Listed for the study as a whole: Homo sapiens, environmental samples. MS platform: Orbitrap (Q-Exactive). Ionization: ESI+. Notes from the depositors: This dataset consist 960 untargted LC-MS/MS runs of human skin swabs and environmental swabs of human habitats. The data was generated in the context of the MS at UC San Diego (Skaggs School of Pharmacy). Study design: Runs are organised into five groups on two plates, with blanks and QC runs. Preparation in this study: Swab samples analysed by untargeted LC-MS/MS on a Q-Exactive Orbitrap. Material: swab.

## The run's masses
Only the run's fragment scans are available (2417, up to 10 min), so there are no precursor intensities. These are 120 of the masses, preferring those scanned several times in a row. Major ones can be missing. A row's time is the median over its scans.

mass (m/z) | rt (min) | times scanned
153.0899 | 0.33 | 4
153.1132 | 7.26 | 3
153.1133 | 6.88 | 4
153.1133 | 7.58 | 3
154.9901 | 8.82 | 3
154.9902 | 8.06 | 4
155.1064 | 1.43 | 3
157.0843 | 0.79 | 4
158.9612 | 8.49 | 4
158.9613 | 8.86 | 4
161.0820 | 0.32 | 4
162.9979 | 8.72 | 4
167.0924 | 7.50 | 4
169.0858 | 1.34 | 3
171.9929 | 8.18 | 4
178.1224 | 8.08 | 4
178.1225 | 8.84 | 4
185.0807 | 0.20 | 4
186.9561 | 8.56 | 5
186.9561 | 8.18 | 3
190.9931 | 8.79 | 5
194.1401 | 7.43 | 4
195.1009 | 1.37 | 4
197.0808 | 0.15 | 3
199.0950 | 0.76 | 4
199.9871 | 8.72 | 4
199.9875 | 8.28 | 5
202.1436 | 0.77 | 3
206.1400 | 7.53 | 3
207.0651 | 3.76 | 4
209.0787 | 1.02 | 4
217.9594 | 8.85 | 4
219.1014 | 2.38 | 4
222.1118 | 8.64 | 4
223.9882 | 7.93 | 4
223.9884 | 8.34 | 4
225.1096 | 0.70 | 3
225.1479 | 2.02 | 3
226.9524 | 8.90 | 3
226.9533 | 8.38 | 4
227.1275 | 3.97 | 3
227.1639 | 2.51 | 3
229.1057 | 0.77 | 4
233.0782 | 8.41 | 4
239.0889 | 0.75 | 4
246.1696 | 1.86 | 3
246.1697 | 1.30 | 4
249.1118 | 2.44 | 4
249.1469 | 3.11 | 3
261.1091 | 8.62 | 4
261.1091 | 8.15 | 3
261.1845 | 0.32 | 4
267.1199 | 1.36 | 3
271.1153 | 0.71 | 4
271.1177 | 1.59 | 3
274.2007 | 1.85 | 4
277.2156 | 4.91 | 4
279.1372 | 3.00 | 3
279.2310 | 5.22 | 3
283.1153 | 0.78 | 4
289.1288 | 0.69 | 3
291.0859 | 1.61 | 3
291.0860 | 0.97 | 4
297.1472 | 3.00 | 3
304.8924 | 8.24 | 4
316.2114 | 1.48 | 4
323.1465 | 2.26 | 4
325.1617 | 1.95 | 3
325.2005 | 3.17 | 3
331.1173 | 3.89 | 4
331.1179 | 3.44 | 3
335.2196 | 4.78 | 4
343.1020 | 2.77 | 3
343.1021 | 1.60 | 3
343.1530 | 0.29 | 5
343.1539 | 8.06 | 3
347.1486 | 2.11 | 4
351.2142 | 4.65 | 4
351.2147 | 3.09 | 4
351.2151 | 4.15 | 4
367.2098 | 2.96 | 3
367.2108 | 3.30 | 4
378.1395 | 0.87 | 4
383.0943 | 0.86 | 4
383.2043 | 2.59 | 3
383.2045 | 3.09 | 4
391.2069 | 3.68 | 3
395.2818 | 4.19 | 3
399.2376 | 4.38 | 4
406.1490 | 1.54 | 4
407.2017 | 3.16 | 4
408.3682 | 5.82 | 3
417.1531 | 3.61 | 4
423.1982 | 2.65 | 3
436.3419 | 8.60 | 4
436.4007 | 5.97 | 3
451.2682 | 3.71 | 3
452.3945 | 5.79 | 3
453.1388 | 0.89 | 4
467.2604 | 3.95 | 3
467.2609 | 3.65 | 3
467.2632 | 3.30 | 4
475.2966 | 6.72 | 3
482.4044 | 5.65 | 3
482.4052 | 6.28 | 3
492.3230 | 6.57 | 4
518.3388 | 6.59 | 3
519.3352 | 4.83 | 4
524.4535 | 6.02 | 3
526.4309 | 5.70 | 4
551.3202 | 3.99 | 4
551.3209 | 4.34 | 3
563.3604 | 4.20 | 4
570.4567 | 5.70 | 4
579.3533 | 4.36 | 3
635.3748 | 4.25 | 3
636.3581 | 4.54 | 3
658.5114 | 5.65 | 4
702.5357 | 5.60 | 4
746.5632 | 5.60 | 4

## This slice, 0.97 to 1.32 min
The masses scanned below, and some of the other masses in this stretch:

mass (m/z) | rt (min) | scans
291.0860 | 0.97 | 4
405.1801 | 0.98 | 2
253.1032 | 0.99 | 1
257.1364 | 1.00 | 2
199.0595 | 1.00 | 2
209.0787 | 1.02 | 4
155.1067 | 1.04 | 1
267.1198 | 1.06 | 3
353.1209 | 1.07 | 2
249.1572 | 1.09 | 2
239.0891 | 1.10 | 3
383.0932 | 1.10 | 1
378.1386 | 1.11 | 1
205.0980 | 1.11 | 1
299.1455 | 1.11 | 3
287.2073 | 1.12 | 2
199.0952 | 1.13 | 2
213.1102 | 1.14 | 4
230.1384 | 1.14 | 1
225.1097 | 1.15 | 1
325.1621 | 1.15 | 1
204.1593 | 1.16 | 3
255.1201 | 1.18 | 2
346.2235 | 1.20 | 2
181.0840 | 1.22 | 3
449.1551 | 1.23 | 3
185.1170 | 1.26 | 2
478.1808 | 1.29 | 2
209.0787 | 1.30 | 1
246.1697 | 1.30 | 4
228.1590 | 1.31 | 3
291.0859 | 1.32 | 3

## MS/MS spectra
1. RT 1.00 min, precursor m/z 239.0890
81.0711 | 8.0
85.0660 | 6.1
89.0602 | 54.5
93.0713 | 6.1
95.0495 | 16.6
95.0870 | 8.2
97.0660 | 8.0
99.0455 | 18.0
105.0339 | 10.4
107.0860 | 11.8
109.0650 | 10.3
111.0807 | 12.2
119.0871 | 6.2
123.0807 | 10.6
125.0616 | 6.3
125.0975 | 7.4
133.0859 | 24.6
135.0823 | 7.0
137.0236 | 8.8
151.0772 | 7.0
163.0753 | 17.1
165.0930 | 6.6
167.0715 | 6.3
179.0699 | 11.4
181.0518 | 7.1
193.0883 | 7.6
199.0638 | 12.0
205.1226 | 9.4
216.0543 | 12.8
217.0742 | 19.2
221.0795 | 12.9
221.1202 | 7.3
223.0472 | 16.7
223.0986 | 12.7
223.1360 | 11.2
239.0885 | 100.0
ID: Tentative composition C10H16NaO5+.

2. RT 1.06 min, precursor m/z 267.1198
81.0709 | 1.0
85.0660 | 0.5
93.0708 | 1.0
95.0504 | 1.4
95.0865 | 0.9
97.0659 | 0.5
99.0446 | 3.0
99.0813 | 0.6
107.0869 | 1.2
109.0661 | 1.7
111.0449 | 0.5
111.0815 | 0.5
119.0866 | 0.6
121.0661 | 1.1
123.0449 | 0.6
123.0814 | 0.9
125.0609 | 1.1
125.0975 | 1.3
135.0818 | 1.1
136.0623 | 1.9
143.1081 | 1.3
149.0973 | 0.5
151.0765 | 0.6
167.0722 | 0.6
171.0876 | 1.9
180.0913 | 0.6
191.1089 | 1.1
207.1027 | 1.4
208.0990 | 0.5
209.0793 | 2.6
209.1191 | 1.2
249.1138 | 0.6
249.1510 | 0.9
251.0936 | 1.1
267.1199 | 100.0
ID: C12H20NaO5+; most likely C12H20O5 as [M+Na]+. No structure assigned.

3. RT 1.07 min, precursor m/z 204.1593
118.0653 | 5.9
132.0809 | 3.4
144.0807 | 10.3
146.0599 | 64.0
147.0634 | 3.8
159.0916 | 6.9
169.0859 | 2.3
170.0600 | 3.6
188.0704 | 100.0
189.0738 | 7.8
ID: Tentative composition C10H22NO3+. The call may need more than this one scan. Some main peaks are unassigned, so the spectrum may be mixed.

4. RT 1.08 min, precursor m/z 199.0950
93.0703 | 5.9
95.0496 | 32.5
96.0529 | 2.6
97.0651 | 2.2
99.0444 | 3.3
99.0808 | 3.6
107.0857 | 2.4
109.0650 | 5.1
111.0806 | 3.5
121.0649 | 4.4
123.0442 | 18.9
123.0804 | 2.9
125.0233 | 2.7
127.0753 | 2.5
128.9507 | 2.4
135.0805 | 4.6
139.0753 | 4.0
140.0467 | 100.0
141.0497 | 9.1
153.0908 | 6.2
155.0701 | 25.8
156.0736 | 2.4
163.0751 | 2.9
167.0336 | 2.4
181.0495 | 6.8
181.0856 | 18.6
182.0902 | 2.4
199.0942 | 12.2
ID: Tentative composition C10H15O4+. This scan alone may not settle the call. Confidence 0.85.
Peak assignments: 199.0942 = C10H15O4+ (precursor) | 181.0856 = C10H13O3+ (loss of H2O) | 155.0701 = C8H11O3+ (loss of C2H4O) | 140.0467 = C7H8O3+• | 139.0753 = C8H11O2+ (loss of C2H4O2) | 123.0442 = C7H7O2+ (loss of C3H8O2) | 121.0649 = C8H9O+ (loss of C2H6O3) | 109.0650 = C7H9O+ (loss of C3H6O3) | 95.0496 = C6H7O+ (loss of C4H8O3) | 93.0703 = C7H9+ (loss of C3H6O4)

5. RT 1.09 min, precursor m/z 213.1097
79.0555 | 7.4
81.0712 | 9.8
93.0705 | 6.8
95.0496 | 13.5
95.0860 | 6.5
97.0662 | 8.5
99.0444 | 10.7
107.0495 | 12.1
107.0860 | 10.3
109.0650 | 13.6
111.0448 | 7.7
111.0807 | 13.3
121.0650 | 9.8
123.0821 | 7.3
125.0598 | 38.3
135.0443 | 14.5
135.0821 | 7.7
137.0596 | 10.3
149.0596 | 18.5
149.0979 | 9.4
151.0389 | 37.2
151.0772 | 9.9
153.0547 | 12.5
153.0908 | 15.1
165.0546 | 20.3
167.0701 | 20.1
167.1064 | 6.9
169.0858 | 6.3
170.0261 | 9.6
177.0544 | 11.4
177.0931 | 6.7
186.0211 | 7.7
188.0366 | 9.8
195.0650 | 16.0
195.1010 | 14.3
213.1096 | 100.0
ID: Tentative composition C9H18NaO4+. The call may need more than this one scan.

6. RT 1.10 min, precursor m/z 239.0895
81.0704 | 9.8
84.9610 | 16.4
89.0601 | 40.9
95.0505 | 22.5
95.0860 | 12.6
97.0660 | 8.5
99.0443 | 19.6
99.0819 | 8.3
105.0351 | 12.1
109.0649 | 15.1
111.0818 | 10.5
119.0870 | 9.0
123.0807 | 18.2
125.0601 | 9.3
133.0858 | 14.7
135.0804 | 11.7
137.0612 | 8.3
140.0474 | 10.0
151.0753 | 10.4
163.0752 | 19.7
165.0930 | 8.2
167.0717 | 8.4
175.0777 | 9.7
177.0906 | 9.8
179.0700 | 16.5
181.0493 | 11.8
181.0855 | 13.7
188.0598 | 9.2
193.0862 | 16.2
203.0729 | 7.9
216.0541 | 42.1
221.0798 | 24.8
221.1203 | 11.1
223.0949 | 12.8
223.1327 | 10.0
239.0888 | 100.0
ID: Precursor loses H2O to 221.0798. Low-mass fragments fit 125.0601 C7H9O2+, 109.0649 C7H9O+, 99.0443 C5H7O2+, 95.0860 C7H11+, 89.0601 C4H9O2+, 81.0704 C6H9+. Formula: undetermined. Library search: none.

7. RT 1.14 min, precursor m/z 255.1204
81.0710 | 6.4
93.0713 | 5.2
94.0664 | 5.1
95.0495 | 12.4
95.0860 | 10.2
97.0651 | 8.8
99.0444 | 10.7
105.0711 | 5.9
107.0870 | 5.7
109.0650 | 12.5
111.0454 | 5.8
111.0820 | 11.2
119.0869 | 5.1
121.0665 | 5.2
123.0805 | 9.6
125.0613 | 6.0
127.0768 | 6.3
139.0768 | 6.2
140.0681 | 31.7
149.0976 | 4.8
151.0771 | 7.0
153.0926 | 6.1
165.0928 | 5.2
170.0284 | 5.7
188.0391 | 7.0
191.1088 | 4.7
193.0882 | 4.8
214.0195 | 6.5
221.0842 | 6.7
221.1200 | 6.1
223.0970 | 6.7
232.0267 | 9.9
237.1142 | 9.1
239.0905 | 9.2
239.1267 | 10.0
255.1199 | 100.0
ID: Low-mass fragments fit 99.0444 C5H7O2+, 97.0651 C6H9O+, 95.0860 C7H11+. Formula: undetermined. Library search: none.

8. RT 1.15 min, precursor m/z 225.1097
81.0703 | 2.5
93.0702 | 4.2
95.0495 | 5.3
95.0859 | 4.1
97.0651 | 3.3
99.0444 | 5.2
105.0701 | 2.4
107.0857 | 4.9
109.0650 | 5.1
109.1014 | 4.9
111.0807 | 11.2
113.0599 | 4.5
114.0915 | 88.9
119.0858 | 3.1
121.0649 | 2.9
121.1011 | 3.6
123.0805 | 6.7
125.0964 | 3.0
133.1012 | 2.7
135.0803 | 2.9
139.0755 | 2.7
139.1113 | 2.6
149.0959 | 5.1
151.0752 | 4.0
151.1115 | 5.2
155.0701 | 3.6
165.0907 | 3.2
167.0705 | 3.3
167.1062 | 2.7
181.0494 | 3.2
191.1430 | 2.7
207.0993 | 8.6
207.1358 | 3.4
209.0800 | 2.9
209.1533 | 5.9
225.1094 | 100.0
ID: Tentative composition C10H18NaO4+.

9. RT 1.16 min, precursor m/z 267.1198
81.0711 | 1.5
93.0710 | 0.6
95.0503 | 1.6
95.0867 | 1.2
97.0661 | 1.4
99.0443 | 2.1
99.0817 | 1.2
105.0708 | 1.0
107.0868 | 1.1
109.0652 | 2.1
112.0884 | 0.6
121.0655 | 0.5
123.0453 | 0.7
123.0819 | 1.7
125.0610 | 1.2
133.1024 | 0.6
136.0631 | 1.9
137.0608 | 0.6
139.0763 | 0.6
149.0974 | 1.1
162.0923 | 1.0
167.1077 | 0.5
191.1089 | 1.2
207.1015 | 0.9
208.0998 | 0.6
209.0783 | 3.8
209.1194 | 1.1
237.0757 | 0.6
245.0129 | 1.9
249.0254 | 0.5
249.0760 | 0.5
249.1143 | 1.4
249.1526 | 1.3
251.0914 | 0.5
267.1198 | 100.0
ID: Tentative composition C12H20NaO5+.

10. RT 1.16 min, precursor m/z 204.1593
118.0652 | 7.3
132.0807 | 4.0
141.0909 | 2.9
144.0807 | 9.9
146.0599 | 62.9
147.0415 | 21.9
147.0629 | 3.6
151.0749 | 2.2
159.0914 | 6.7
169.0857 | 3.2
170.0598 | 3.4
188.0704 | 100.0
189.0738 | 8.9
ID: Tentative composition C10H22NO3+. This scan alone may not settle the call. Some main peaks are unassigned, so the spectrum may be mixed.

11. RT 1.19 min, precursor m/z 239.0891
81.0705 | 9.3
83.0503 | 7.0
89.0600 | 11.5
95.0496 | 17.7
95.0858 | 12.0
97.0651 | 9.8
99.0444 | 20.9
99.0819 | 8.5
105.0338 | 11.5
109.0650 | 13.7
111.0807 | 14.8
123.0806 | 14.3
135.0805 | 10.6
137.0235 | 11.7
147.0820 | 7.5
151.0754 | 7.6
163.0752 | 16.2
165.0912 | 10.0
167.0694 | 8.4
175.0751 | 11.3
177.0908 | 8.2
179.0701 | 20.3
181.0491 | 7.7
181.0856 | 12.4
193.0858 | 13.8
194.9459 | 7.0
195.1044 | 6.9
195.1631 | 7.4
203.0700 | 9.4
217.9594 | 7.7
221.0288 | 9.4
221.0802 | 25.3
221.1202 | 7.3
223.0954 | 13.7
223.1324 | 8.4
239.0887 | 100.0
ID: Low-mass fragments fit 111.0807 C7H11O+, 109.0650 C7H9O+, 99.0444 C5H7O2+, 97.0651 C6H9O+, 95.0858 C7H11+, 95.0496 C6H7O+, 89.0600 C4H9O2+, 81.0705 C6H9+. Tentative formulas, best first: C6H16N4O4P+ 0.26. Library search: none.

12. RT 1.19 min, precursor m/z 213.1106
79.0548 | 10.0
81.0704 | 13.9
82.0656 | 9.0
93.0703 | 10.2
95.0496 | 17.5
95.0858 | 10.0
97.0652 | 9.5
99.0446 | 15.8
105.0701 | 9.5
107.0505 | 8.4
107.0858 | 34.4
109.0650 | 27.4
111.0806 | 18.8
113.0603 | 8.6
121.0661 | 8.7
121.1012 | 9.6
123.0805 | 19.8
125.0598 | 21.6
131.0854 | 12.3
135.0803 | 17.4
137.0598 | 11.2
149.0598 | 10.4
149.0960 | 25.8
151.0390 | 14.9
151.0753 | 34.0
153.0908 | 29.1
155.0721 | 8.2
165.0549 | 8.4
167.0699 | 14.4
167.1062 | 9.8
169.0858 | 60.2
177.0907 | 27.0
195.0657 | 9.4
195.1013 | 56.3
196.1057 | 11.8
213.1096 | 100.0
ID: Precursor loses H2O to 195.1013, 2 H2O to 177.0907, CH2O2 to 167.1062, C2H6O to 167.0699. Low-mass fragments fit 125.0598 C7H9O2+, 111.0806 C7H11O+, 109.0650 C7H9O+, 107.0858 C8H11+, 105.0701 C8H9+, 97.0652 C6H9O+, 95.0858 C7H11+, 95.0496 C6H7O+, 93.0703 C7H9+, 82.0656 C5H8N+. Formula: undetermined. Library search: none.

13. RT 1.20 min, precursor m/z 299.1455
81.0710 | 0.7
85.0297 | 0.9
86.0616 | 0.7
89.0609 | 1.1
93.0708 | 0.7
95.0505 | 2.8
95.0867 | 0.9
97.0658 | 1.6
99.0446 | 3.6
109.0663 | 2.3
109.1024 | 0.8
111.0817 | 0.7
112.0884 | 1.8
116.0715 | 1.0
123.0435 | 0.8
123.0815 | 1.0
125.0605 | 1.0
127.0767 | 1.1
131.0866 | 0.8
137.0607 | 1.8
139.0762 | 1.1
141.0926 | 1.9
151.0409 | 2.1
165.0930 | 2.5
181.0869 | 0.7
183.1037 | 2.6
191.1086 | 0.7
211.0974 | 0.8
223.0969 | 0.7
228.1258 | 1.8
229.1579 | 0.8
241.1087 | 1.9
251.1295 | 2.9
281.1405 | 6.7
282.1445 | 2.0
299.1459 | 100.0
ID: Tentative composition C11H19N6O4+. This scan alone may not settle the call.

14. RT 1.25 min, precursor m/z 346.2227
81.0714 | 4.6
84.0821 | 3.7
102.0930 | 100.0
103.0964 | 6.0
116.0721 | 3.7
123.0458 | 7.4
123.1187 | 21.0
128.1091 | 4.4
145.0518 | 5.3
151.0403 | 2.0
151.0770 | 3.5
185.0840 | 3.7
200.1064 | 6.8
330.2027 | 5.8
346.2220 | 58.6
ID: Ion formula C17H32NO6+; adduct and structure open. This scan alone may not settle the call. Some main peaks are unassigned, so the spectrum may be mixed.

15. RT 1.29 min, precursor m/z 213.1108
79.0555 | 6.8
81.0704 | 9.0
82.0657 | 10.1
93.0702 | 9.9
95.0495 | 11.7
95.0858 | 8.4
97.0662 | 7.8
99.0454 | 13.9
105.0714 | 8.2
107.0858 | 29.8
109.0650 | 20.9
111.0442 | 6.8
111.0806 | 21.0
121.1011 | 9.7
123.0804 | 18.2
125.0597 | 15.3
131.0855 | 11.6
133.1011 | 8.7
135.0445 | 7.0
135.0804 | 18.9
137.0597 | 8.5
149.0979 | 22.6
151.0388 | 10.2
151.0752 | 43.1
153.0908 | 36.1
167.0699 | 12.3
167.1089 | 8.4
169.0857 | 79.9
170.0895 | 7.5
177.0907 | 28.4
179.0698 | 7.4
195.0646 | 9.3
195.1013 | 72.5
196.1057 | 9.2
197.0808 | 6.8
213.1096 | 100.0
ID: Precursor loses H2O to 195.1013, 2 H2O to 177.0907, C2H6O to 167.0699. Low-mass fragments fit 125.0597 C7H9O2+, 111.0806 C7H11O+, 111.0442 C6H7O2+, 109.0650 C7H9O+, 107.0858 C8H11+, 95.0858 C7H11+, 95.0495 C6H7O+, 93.0702 C7H9+, 82.0657 C5H8N+, 81.0704 C6H9+. Formula: undetermined. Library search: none.

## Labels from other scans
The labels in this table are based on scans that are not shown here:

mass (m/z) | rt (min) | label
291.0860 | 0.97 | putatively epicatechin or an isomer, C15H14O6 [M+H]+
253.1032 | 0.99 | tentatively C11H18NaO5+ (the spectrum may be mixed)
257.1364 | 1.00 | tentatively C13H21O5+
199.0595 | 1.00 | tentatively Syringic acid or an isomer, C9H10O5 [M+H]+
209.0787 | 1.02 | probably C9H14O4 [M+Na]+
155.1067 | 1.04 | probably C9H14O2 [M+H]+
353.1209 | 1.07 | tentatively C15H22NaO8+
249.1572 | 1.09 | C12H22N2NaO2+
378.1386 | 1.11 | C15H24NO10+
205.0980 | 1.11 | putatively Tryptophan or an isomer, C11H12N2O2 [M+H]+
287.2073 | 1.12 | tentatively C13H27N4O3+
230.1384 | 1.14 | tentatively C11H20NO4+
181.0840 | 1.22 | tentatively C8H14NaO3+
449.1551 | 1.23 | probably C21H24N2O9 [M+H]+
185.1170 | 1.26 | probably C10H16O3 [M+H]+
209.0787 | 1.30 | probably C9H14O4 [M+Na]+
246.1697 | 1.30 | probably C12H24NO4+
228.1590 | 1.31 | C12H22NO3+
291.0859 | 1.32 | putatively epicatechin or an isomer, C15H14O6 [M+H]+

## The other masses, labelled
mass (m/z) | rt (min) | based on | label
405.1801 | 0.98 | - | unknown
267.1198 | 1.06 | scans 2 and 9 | probably C12H20O5 [M+Na]+
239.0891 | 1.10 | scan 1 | tentatively C10H16NaO5+
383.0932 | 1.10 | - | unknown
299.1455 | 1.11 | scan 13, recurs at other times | tentatively C11H19N6O4+ (perhaps background, or a peak's tail)
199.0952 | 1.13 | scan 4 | tentatively C10H15O4+
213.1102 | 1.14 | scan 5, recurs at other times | tentatively C9H18NaO4+ (perhaps background, or a peak's tail)
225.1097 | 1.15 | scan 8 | tentatively C10H18NaO4+
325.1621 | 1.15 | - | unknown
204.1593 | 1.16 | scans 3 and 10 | tentatively C10H22NO3+ (the spectrum may be mixed)
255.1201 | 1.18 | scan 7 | unknown
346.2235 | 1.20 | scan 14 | probably C17H32NO6+ (the spectrum may be mixed)
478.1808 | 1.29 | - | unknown